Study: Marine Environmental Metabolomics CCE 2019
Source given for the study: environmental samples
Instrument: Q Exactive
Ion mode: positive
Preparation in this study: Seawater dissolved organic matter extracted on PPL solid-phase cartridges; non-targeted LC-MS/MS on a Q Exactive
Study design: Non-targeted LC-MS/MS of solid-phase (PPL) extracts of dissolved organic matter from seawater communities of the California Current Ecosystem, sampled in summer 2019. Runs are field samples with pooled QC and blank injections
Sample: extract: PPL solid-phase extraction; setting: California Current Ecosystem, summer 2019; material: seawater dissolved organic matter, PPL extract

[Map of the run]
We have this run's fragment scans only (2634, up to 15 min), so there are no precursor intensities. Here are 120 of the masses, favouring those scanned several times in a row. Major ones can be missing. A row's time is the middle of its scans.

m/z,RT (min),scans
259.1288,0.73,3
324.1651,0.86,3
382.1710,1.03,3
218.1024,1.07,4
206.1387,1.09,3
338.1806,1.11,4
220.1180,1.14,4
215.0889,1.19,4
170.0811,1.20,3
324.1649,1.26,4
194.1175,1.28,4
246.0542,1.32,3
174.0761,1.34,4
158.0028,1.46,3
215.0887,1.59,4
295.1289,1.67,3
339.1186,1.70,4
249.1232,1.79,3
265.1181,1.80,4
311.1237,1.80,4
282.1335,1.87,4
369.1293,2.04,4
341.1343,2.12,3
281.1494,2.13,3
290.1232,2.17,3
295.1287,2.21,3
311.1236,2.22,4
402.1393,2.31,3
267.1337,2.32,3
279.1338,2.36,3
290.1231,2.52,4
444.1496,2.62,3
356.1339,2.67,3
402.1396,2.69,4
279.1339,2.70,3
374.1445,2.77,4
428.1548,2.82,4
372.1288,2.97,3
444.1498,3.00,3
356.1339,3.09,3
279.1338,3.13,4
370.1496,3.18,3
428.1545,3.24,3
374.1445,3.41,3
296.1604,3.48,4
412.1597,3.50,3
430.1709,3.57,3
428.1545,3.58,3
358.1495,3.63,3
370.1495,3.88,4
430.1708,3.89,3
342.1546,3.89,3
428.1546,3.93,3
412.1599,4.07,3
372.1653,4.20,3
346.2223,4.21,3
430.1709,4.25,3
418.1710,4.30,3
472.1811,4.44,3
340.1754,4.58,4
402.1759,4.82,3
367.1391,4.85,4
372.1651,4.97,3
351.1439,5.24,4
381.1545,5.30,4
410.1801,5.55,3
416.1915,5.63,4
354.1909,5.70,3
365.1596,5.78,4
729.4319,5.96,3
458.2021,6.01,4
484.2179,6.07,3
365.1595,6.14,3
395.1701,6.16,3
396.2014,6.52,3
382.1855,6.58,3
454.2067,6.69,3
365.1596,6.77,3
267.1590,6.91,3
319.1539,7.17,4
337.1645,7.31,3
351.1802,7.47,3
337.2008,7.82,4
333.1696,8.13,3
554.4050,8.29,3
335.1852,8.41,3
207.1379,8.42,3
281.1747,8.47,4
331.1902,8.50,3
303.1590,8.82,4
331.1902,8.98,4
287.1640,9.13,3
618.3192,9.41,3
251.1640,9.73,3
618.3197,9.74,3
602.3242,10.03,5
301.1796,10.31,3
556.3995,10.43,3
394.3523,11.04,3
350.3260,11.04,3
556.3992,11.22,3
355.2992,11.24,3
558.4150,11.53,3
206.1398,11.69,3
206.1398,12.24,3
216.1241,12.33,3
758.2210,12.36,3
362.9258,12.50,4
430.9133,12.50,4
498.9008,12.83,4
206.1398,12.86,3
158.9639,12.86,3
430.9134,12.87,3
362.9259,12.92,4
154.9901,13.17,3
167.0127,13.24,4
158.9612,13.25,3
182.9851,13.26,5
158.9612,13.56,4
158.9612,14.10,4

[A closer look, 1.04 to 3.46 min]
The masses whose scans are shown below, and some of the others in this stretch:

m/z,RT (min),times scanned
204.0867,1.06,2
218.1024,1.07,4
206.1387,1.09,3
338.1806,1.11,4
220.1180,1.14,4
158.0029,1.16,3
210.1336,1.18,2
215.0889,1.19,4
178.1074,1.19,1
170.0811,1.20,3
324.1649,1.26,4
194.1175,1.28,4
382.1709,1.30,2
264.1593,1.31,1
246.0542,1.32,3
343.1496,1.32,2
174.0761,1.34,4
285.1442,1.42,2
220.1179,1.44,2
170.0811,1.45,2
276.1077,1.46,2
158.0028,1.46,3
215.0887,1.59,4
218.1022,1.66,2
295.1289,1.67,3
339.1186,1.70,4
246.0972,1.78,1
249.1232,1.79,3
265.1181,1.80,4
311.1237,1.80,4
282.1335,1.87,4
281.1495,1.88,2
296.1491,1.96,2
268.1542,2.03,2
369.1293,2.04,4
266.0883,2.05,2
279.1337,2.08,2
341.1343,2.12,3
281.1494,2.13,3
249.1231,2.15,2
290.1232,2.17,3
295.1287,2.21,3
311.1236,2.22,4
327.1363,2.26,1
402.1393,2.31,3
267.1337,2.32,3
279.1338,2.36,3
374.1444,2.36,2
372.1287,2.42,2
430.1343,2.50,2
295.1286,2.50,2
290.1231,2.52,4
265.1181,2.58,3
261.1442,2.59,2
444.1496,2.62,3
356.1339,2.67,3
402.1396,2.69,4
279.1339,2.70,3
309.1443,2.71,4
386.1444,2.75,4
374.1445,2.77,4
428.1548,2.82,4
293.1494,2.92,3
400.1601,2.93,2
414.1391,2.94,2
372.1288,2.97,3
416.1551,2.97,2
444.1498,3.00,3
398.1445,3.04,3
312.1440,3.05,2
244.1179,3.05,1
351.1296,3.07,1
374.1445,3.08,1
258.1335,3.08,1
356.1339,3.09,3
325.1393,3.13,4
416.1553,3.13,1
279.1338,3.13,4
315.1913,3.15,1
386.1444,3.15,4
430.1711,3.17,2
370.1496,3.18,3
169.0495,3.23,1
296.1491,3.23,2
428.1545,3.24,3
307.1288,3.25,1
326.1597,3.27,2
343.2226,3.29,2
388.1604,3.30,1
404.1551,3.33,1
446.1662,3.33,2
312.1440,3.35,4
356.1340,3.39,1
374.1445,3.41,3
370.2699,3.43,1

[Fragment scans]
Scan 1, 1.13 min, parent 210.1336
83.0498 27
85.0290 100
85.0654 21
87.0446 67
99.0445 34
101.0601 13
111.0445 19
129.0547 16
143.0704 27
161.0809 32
Ion C8H20NO5+, likely [M+NH4]+ of C8H16O5; structure open.
Assigned peaks:
  m/z 83.0498 C5H7O+
  m/z 85.0290 C4H5O2+
  m/z 85.0654 C5H9O+
  m/z 87.0446 C4H7O2+
  m/z 99.0445 C5H7O2+
  m/z 101.0601 C5H9O2+
  m/z 111.0445 C6H7O2+
  m/z 129.0547 C6H9O3+
  m/z 143.0704 C7H11O3+
  m/z 161.0809 C7H13O4+

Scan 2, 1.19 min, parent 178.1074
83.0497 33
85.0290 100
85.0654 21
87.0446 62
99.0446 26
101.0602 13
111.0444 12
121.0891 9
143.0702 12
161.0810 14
The ion is C7H16NO4+.
Assigned peaks:
  m/z 83.0497 C5H7O+
  m/z 85.0290 C4H5O2+
  m/z 85.0654 C5H9O+ (loss of C2H7NO3)
  m/z 87.0446 C4H7O2+ (loss of C3H9NO2)
  m/z 99.0446 C5H7O2+
  m/z 101.0602 C5H9O2+ (loss of C2H7NO2)
  m/z 111.0444 C6H7O2+
  m/z 143.0702 C7H11O3+ (loss of H2O + NH3)
  m/z 161.0810 C7H13O4+ (loss of NH3)

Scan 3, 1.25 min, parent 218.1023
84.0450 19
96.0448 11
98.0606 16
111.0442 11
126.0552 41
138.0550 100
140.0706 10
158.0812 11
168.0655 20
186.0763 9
The ion is C9H16NO5+.
Assigned peaks:
  m/z 84.0450 C4H6NO+
  m/z 96.0448 C5H6NO+
  m/z 98.0606 C5H8NO+
  m/z 111.0442 C6H7O2+
  m/z 126.0552 C6H8NO2+ (loss of C3H8O3)
  m/z 138.0550 C7H8NO2+
  m/z 140.0706 C7H10NO2+ (loss of C2H6O3)
  m/z 158.0812 C7H12NO3+ (loss of C2H4O2)
  m/z 168.0655 C8H10NO3+
  m/z 186.0763 C8H12NO4+ (loss of CH4O)

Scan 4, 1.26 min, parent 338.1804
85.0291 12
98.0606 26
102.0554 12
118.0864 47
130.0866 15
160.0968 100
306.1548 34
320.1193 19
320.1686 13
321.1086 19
Best ion formula, uncertain: C14H28NO8+.
Assigned peaks:
  m/z 85.0291 C4H5O2+
  m/z 98.0606 C5H8NO+
  m/z 102.0554 C4H8NO2+
  m/z 118.0864 C5H12NO2+
  m/z 130.0866 C6H12NO2+
  m/z 160.0968 C7H14NO3+
  m/z 306.1548 C13H24NO7+ (loss of CH4O)

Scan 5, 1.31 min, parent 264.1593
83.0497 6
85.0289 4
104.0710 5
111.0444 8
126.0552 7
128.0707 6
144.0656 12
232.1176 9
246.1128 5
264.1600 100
The ion is C15H22NO3+.
Assigned peaks:
  m/z 83.0497 C5H7O+
  m/z 85.0289 C4H5O2+
  m/z 104.0710 C4H10NO2+
  m/z 111.0444 C6H7O2+
  m/z 126.0552 C6H8NO2+
  m/z 128.0707 C6H10NO2+
  m/z 144.0656 C6H10NO3+
  m/z 264.1600 precursor

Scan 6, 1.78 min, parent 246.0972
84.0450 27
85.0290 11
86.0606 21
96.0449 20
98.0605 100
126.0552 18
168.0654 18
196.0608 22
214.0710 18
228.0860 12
The ion is C10H16NO6+.
Assigned peaks:
  m/z 84.0450 C4H6NO+
  m/z 85.0290 C4H5O2+
  m/z 86.0606 C4H8NO+
  m/z 96.0449 C5H6NO+
  m/z 98.0605 C5H8NO+
  m/z 126.0552 C6H8NO2+
  m/z 168.0654 C8H10NO3+ (loss of C2H6O3)
  m/z 196.0608 C9H10NO4+
  m/z 214.0710 C9H12NO5+ (loss of CH4O)

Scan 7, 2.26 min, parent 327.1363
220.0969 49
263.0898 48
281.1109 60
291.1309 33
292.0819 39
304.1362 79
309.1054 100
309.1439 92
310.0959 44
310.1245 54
Unknown.

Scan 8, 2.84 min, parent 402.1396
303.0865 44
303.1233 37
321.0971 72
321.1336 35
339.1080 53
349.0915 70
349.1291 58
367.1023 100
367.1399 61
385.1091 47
Ion C17H24NO10+, likely [M+NH4]+ of C17H20O10; structure open.
Assigned peaks:
  m/z 303.0865 C16H15O6+
  m/z 321.0971 C16H17O7+
  m/z 339.1080 C16H19O8+ (loss of CH5NO2)
  m/z 349.0915 C17H17O8+ (loss of 2 H2O + NH3)
  m/z 367.1023 C17H19O9+ (loss of H2O + NH3)

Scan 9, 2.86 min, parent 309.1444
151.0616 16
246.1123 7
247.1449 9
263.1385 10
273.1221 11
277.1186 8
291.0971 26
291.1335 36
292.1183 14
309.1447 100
The ion is C15H21N2O5+.
Assigned peaks:
  m/z 246.1123 C14H16NO3+ (loss of CH5NO2)
  m/z 247.1449 C14H19N2O2+ (loss of CH2O3)
  m/z 263.1385 C14H19N2O3+ (loss of CH2O2)
  m/z 277.1186 C14H17N2O4+ (loss of CH4O)
  m/z 291.1335 C15H19N2O4+ (loss of H2O)
  m/z 292.1183 C15H18NO5+ (loss of NH3)
  m/z 309.1447 precursor

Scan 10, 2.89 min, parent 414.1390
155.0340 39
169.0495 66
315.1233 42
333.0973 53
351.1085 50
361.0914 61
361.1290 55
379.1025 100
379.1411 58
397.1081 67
The ion is C18H24NO10+.
Assigned peaks:
  m/z 155.0340 C7H7O4+
  m/z 169.0495 C8H9O4+
  m/z 333.0973 C17H17O7+
  m/z 351.1085 C17H19O8+ (loss of CH5NO2)
  m/z 361.0914 C18H17O8+ (loss of 2 H2O + NH3)
  m/z 379.1025 C18H19O9+ (loss of H2O + NH3)

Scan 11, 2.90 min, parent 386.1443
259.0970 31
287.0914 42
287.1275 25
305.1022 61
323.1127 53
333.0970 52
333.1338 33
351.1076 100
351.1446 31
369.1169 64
The ion is C17H24NO9+.
Assigned peaks:
  m/z 259.0970 C15H15O4+
  m/z 287.0914 C16H15O5+
  m/z 305.1022 C16H17O6+
  m/z 323.1127 C16H19O7+ (loss of CH5NO2)
  m/z 333.0970 C17H17O7+ (loss of 2 H2O + NH3)
  m/z 351.1076 C17H19O8+ (loss of H2O + NH3)

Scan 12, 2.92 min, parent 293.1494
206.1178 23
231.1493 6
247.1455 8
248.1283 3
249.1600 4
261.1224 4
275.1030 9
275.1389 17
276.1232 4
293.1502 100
The ion is C15H21N2O4+.
Assigned peaks:
  m/z 206.1178 C12H16NO2+ (loss of C3H5NO2)
  m/z 231.1493 C14H19N2O+ (loss of CH2O3)
  m/z 247.1455 C14H19N2O2+ (loss of CH2O2)
  m/z 248.1283 C14H18NO3+ (loss of CH3NO)
  m/z 249.1600 C14H21N2O2+ (loss of CO2)
  m/z 275.1389 C15H19N2O3+ (loss of H2O)
  m/z 276.1232 C15H18NO4+ (loss of NH3)
  m/z 293.1502 precursor
Ranked candidates for C15H20N2O4 [M+H]+:
  Epiderstatin, CC1CC(C)C(O)=NC1=CC(=O)CC1CC(=O)N=C(O)C1: 6%
  Bripiodionen, CC(C)C1OC(=C2C(=O)C(CC(N)=O)N=C2O)C=CC1C: 5%
  other: 89%

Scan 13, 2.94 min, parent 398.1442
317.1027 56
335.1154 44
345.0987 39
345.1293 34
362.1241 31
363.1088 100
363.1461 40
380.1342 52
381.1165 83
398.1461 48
The ion is C18H24NO9+.
Assigned peaks:
  m/z 317.1027 C17H17O6+
  m/z 345.0987 C18H17O7+ (loss of 2 H2O + NH3)
  m/z 362.1241 C18H20NO7+ (loss of 2 H2O)
  m/z 363.1088 C18H19O8+ (loss of H2O + NH3)
  m/z 380.1342 C18H22NO8+ (loss of H2O)
  m/z 398.1461 precursor

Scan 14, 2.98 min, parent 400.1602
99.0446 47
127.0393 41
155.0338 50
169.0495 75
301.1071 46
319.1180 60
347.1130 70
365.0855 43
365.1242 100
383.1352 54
The ion is C18H26NO9+.
Assigned peaks:
  m/z 99.0446 C5H7O2+
  m/z 127.0393 C6H7O3+
  m/z 155.0338 C7H7O4+
  m/z 169.0495 C8H9O4+
  m/z 301.1071 C17H17O5+
  m/z 319.1180 C17H19O6+
  m/z 347.1130 C18H19O7+ (loss of 2 H2O + NH3)
  m/z 365.1242 C18H21O8+ (loss of H2O + NH3)
  m/z 383.1352 C18H23O9+ (loss of NH3)

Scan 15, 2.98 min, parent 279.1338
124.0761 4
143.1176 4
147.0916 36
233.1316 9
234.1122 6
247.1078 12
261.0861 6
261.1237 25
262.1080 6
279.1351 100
The ion is C14H19N2O4+.
Assigned peaks:
  m/z 124.0761 C7H10NO+
  m/z 143.1176 C7H15N2O+
  m/z 147.0916 C9H11N2+
  m/z 234.1122 C13H16NO3+ (loss of CH3NO)
  m/z 247.1078 C13H15N2O3+ (loss of CH4O)
  m/z 261.1237 C14H17N2O3+ (loss of H2O)
  m/z 262.1080 C14H16NO4+ (loss of NH3)
  m/z 279.1351 precursor

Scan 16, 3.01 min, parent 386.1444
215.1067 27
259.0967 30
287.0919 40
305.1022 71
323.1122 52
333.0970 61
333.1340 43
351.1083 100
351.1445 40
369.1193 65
The ion is C17H24NO9+.
Assigned peaks:
  m/z 215.1067 C14H15O2+
  m/z 259.0967 C15H15O4+
  m/z 287.0919 C16H15O5+
  m/z 305.1022 C16H17O6+
  m/z 323.1122 C16H19O7+ (loss of CH5NO2)
  m/z 333.0970 C17H17O7+ (loss of 2 H2O + NH3)
  m/z 351.1083 C17H19O8+ (loss of H2O + NH3)
  m/z 369.1193 C17H21O9+ (loss of NH3)

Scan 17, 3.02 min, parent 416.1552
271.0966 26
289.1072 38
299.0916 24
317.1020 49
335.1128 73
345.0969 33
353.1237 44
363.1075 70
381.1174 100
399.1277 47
Ion C18H26NO10+, likely [M+NH4]+ of C18H22O10; structure open.
Assigned peaks:
  m/z 271.0966 C16H15O4+
  m/z 289.1072 C16H17O5+
  m/z 299.0916 C17H15O5+
  m/z 317.1020 C17H17O6+
  m/z 335.1128 C17H19O7+
  m/z 345.0969 C18H17O7+
  m/z 353.1237 C17H21O8+ (loss of CH5NO2)
  m/z 363.1075 C18H19O8+ (loss of 2 H2O + NH3)
  m/z 381.1174 C18H21O9+ (loss of H2O + NH3)
  m/z 399.1277 C18H23O10+ (loss of NH3)

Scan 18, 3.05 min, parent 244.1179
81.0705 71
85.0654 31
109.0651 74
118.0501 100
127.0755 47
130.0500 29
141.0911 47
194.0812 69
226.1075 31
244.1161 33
Ion C11H18NO5+, likely [M+H]+ of C11H17NO5; structure open.
Assigned peaks:
  m/z 81.0705 C6H9+
  m/z 85.0654 C5H9O+
  m/z 109.0651 C7H9O+
  m/z 118.0501 C4H8NO3+
  m/z 127.0755 C7H11O2+
  m/z 130.0500 C5H8NO3+
  m/z 141.0911 C8H13O2+
  m/z 194.0812 C10H12NO3+
  m/z 226.1075 C11H16NO4+ (loss of H2O)
  m/z 244.1161 precursor

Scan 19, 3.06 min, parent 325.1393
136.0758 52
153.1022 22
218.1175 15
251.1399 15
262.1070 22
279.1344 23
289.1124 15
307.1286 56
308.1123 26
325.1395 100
The ion is C15H21N2O6+.
Assigned peaks:
  m/z 136.0758 C8H10NO+
  m/z 153.1022 C8H13N2O+
  m/z 218.1175 C13H16NO2+
  m/z 251.1399 C13H19N2O3+ (loss of C2H2O3)
  m/z 262.1070 C14H16NO4+ (loss of CH5NO2)
  m/z 279.1344 C14H19N2O4+ (loss of CH2O2)
  m/z 307.1286 C15H19N2O5+ (loss of H2O)
  m/z 308.1123 C15H18NO6+ (loss of NH3)
  m/z 325.1395 precursor

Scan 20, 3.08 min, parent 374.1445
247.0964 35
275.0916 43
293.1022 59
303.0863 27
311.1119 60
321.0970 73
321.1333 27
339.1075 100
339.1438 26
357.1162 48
The ion is C16H24NO9+.
Assigned peaks:
  m/z 247.0964 C14H15O4+
  m/z 275.0916 C15H15O5+
  m/z 293.1022 C15H17O6+
  m/z 303.0863 C16H15O6+
  m/z 311.1119 C15H19O7+ (loss of CH5NO2)
  m/z 321.0970 C16H17O7+ (loss of 2 H2O + NH3)
  m/z 339.1075 C16H19O8+ (loss of H2O + NH3)

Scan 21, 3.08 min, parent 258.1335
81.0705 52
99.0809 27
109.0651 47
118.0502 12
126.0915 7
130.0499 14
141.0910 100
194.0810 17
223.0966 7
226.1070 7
The ion is C12H20NO5+.
Assigned peaks:
  m/z 81.0705 C6H9+
  m/z 99.0809 C6H11O+
  m/z 109.0651 C7H9O+
  m/z 118.0502 C4H8NO3+
  m/z 126.0915 C7H12NO+
  m/z 130.0499 C5H8NO3+
  m/z 141.0910 C8H13O2+
  m/z 194.0810 C10H12NO3+
  m/z 223.0966 C12H15O4+ (loss of H2O + NH3)
  m/z 226.1070 C11H16NO4+ (loss of CH4O)

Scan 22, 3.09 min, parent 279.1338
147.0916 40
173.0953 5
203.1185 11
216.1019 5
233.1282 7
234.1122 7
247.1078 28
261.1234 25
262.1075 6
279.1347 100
The ion is C14H19N2O4+.
Assigned peaks:
  m/z 147.0916 C9H11N2+
  m/z 203.1185 C12H15N2O+ (loss of C2H4O3)
  m/z 216.1019 C13H14NO2+ (loss of CH5NO2)
  m/z 233.1282 C13H17N2O2+ (loss of CH2O2)
  m/z 234.1122 C13H16NO3+ (loss of CH3NO)
  m/z 247.1078 C13H15N2O3+ (loss of CH4O)
  m/z 261.1234 C14H17N2O3+ (loss of H2O)
  m/z 262.1075 C14H16NO4+ (loss of NH3)
  m/z 279.1347 precursor

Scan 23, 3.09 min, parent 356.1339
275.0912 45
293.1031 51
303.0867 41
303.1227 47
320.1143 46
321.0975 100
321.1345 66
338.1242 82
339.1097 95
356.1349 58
The ion is C16H22NO8+.
Assigned peaks:
  m/z 275.0912 C15H15O5+
  m/z 293.1031 C15H17O6+ (loss of CH5NO2)
  m/z 303.0867 C16H15O6+ (loss of 2 H2O + NH3)
  m/z 320.1143 C16H18NO6+ (loss of 2 H2O)
  m/z 321.0975 C16H17O7+ (loss of H2O + NH3)
  m/z 338.1242 C16H20NO7+ (loss of H2O)
  m/z 356.1349 precursor

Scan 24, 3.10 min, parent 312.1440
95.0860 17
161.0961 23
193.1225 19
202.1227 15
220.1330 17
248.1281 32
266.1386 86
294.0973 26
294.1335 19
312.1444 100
Ion C15H22NO6+, likely [M+H]+ of C15H21NO6; structure open. Likely class: Carboxylic acids and derivatives.
Assigned peaks:
  m/z 95.0860 C7H11+
  m/z 161.0961 C11H13O+
  m/z 193.1225 C12H17O2+
  m/z 202.1227 C13H16NO+
  m/z 220.1330 C13H18NO2+ (loss of C2H4O4)
  m/z 248.1281 C14H18NO3+ (loss of CH2O2 + H2O)
  m/z 266.1386 C14H20NO4+ (loss of CH2O2)
  m/z 294.1335 C15H20NO5+ (loss of H2O)
  m/z 312.1444 precursor
Ranked candidates for C15H21NO6 [M+H]+:
  Domoic acid, CC(=CC=CC(C)C(=O)O)C1CNC(C(=O)O)C1CC(=O)O: 45%
  other: 55%

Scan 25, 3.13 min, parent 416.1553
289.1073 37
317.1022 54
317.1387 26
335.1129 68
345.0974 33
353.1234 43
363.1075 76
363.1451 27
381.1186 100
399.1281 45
Ion C18H26NO10+, likely [M+NH4]+ of C18H22O10; structure open.
Assigned peaks:
  m/z 289.1073 C16H17O5+
  m/z 317.1022 C17H17O6+
  m/z 335.1129 C17H19O7+
  m/z 345.0974 C18H17O7+
  m/z 353.1234 C17H21O8+ (loss of CH5NO2)
  m/z 363.1075 C18H19O8+ (loss of 2 H2O + NH3)
  m/z 381.1186 C18H21O9+ (loss of H2O + NH3)
  m/z 399.1281 C18H23O10+ (loss of NH3)

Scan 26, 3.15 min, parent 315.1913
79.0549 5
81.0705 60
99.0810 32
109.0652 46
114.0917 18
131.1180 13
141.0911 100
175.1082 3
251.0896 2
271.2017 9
Level 4: C15H26N2O5 | [M+H]+.
Assigned peaks:
  m/z 79.0549 C6H7+
  m/z 81.0705 C6H9+
  m/z 99.0810 C6H11O+
  m/z 109.0652 C7H9O+
  m/z 114.0917 C6H12NO+
  m/z 131.1180 C6H15N2O+
  m/z 141.0911 C8H13O2+
  m/z 271.2017 C14H27N2O3+ (loss of CO2)

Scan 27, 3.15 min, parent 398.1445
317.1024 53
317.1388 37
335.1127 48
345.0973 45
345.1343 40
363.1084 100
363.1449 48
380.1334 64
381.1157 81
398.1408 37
The ion is C18H24NO9+.
Assigned peaks:
  m/z 317.1024 C17H17O6+
  m/z 335.1127 C17H19O7+ (loss of CH5NO2)
  m/z 345.0973 C18H17O7+ (loss of 2 H2O + NH3)
  m/z 363.1084 C18H19O8+ (loss of H2O + NH3)
  m/z 380.1334 C18H22NO8+ (loss of H2O)
  m/z 398.1408 precursor

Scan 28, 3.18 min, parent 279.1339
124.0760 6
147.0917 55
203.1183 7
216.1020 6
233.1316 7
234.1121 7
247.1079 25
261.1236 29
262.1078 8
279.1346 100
The ion is C14H19N2O4+.
Assigned peaks:
  m/z 124.0760 C7H10NO+
  m/z 147.0917 C9H11N2+
  m/z 203.1183 C12H15N2O+ (loss of C2H4O3)
  m/z 216.1020 C13H14NO2+ (loss of CH5NO2)
  m/z 234.1121 C13H16NO3+ (loss of CH3NO)
  m/z 247.1079 C13H15N2O3+ (loss of CH4O)
  m/z 261.1236 C14H17N2O3+ (loss of H2O)
  m/z 262.1078 C14H16NO4+ (loss of NH3)
  m/z 279.1346 precursor

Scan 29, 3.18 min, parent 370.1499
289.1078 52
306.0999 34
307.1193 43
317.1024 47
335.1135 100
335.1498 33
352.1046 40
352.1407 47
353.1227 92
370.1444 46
The ion is C17H24NO8+.
Assigned peaks:
  m/z 289.1078 C16H17O5+
  m/z 307.1193 C16H19O6+ (loss of CH5NO2)
  m/z 317.1024 C17H17O6+ (loss of 2 H2O + NH3)
  m/z 335.1135 C17H19O7+ (loss of H2O + NH3)
  m/z 352.1407 C17H22NO7+ (loss of H2O)
  m/z 353.1227 C17H21O8+ (loss of NH3)

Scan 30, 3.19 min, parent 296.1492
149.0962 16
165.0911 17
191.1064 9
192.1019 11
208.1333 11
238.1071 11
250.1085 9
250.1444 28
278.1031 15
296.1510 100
Ion C15H22NO5+, likely [M+H]+ of C15H21NO5; structure open.
Assigned peaks:
  m/z 149.0962 C10H13O+
  m/z 165.0911 C10H13O2+
  m/z 191.1064 C12H15O2+
  m/z 192.1019 C11H14NO2+
  m/z 208.1333 C12H18NO2+ (loss of C3H4O3)
  m/z 238.1071 C12H16NO4+ (loss of C3H6O)
  m/z 250.1085 C13H16NO4+ (loss of C2H6O)
  m/z 250.1444 C14H20NO3+ (loss of CH2O2)
  m/z 296.1510 precursor

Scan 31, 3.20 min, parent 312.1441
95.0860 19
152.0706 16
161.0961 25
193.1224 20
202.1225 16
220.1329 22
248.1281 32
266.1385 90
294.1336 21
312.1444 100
Ion C15H22NO6+, likely [M+H]+ of C15H21NO6; structure open. Likely class: Carboxylic acids and derivatives.
Assigned peaks:
  m/z 95.0860 C7H11+
  m/z 152.0706 C8H10NO2+
  m/z 161.0961 C11H13O+
  m/z 193.1224 C12H17O2+
  m/z 202.1225 C13H16NO+
  m/z 220.1329 C13H18NO2+ (loss of C2H4O4)
  m/z 248.1281 C14H18NO3+ (loss of CH2O2 + H2O)
  m/z 266.1385 C14H20NO4+ (loss of CH2O2)
  m/z 294.1336 C15H20NO5+ (loss of H2O)
  m/z 312.1444 precursor
Ranked candidates for C15H21NO6 [M+H]+:
  Domoic acid, CC(=CC=CC(C)C(=O)O)C1CNC(C(=O)O)C1CC(=O)O: 47%
  other: 53%

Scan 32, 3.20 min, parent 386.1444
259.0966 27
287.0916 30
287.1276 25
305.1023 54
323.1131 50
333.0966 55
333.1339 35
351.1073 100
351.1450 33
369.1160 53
Ion C17H24NO9+, likely [M+NH4]+ of C17H20O9; structure open.
Assigned peaks:
  m/z 259.0966 C15H15O4+
  m/z 287.0916 C16H15O5+
  m/z 305.1023 C16H17O6+
  m/z 323.1131 C16H19O7+ (loss of CH5NO2)
  m/z 333.0966 C17H17O7+ (loss of 2 H2O + NH3)
  m/z 351.1073 C17H19O8+ (loss of H2O + NH3)

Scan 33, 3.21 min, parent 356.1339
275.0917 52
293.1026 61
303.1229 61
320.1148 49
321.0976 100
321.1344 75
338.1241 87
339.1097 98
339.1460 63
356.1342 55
The ion is C16H22NO8+.
Assigned peaks:
  m/z 275.0917 C15H15O5+
  m/z 293.1026 C15H17O6+ (loss of CH5NO2)
  m/z 321.0976 C16H17O7+ (loss of H2O + NH3)
  m/z 338.1241 C16H20NO7+ (loss of H2O)
  m/z 356.1342 precursor

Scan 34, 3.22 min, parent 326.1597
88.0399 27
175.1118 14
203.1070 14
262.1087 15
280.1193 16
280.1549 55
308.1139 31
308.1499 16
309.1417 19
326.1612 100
Ion C16H24NO6+, likely [M+H]+ of C16H23NO6; structure open.
Assigned peaks:
  m/z 88.0399 C3H6NO2+
  m/z 175.1118 C12H15O+
  m/z 203.1070 C13H15O2+
  m/z 262.1087 C14H16NO4+
  m/z 280.1193 C14H18NO5+ (loss of C2H6O)
  m/z 280.1549 C15H22NO4+ (loss of CH2O2)
  m/z 308.1499 C16H22NO5+ (loss of H2O)
  m/z 326.1612 precursor

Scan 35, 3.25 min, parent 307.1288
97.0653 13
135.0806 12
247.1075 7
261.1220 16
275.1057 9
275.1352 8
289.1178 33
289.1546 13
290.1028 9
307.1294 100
The ion is C15H19N2O5+.
Assigned peaks:
  m/z 97.0653 C6H9O+
  m/z 135.0806 C9H11O+
  m/z 247.1075 C13H15N2O3+ (loss of C2H4O2)
  m/z 289.1178 C15H17N2O4+ (loss of H2O)
  m/z 290.1028 C15H16NO5+ (loss of NH3)
  m/z 307.1294 precursor

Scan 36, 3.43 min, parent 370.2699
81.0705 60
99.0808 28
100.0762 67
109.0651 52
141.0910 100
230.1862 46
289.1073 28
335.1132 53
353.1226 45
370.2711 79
Formula candidates: C19H36N3O4+ 0.21. Small ions: 141.0910 C8H13O2+, 109.0651 C7H9O+, 100.0762 C5H10NO+, 99.0808 C6H11O+, 81.0705 C6H9+.

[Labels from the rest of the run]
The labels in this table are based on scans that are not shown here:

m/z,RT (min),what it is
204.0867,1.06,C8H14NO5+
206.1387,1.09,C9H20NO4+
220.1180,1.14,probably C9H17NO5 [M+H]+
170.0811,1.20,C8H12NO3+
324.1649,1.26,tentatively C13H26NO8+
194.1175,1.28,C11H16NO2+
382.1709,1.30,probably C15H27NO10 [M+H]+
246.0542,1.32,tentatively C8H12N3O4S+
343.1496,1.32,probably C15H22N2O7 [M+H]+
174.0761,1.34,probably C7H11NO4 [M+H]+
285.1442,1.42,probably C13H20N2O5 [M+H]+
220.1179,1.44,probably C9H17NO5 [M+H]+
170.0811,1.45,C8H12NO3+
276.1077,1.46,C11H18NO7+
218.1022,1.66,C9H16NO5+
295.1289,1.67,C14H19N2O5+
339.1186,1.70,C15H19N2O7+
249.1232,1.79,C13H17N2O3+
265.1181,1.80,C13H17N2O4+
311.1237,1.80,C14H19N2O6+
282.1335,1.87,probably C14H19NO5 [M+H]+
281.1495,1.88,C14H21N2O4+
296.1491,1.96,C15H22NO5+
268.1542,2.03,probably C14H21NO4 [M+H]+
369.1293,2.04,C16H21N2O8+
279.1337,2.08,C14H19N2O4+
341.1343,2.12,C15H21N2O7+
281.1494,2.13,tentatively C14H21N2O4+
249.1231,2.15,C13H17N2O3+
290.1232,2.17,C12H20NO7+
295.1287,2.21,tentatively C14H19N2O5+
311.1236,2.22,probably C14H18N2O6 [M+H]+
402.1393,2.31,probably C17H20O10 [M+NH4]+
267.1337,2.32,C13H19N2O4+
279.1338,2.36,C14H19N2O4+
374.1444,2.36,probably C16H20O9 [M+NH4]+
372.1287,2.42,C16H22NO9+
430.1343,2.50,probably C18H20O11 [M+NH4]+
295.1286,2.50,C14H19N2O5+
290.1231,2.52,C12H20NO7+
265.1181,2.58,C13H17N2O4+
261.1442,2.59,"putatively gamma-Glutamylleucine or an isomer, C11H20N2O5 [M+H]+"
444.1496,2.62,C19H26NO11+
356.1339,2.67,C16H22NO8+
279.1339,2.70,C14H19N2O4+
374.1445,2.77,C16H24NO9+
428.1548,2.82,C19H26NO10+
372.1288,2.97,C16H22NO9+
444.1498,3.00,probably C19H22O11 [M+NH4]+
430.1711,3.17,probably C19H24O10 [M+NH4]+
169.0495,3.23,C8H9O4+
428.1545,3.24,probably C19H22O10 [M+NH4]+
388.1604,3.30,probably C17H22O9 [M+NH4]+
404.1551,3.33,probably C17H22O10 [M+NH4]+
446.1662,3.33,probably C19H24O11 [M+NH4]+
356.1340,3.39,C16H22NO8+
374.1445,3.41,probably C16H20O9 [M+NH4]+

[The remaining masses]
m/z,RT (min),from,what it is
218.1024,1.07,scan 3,C9H16NO5+
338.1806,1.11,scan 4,tentatively C14H28NO8+
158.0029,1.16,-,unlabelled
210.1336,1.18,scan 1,probably C8H16O5 [M+NH4]+
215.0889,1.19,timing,probably [M+Na]+ of the molecule that gives 210.1336 (C8H16O5)
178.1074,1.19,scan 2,C7H16NO4+
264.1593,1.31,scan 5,C15H22NO3+
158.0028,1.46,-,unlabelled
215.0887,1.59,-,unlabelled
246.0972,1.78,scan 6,C10H16NO6+
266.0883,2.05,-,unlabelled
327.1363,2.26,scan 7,unlabelled
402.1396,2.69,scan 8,probably C17H20O10 [M+NH4]+
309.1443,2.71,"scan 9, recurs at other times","C15H21N2O5+ (perhaps background, or a peak's tail)"
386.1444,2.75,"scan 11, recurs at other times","C17H24NO9+ (perhaps background, or a peak's tail)"
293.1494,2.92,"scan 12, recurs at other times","C15H21N2O4+ (perhaps background, or a peak's tail)"
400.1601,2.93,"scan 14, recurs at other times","C18H26NO9+ (perhaps background, or a peak's tail)"
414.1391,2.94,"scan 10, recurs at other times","C18H24NO10+ (perhaps background, or a peak's tail)"
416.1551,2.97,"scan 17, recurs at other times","probably C18H22O10 [M+NH4]+ (perhaps background, or a peak's tail)"
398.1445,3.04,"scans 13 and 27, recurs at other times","C18H24NO9+ (perhaps background, or a peak's tail)"
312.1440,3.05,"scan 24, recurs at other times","probably C15H21NO6 [M+H]+ (perhaps background, or a peak's tail)"
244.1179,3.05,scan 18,probably C11H17NO5 [M+H]+
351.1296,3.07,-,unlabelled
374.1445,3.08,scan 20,C16H24NO9+
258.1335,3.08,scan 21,C12H20NO5+
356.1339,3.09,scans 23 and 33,C16H22NO8+
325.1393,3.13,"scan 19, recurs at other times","C15H21N2O6+ (perhaps background, or a peak's tail)"
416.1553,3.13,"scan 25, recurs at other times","probably C18H22O10 [M+NH4]+ (perhaps background, or a peak's tail)"
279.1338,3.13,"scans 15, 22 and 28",C14H19N2O4+
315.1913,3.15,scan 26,probably C15H26N2O5 [M+H]+
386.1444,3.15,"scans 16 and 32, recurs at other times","probably C17H20O9 [M+NH4]+ (perhaps background, or a peak's tail)"
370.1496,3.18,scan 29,C17H24NO8+
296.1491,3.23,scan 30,probably C15H21NO5 [M+H]+
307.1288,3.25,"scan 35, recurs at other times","C15H19N2O5+ (perhaps background, or a peak's tail)"
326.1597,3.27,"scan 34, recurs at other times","probably C16H23NO6 [M+H]+ (perhaps background, or a peak's tail)"
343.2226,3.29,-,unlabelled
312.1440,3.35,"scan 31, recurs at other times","probably C15H21NO6 [M+H]+ (perhaps background, or a peak's tail)"
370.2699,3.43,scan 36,unlabelled

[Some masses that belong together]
- At 1.18 min, 2 masses probably come from one molecule, C8H16O5: 210.1336 [M+NH4]+ and 215.0889 [M+Na]+.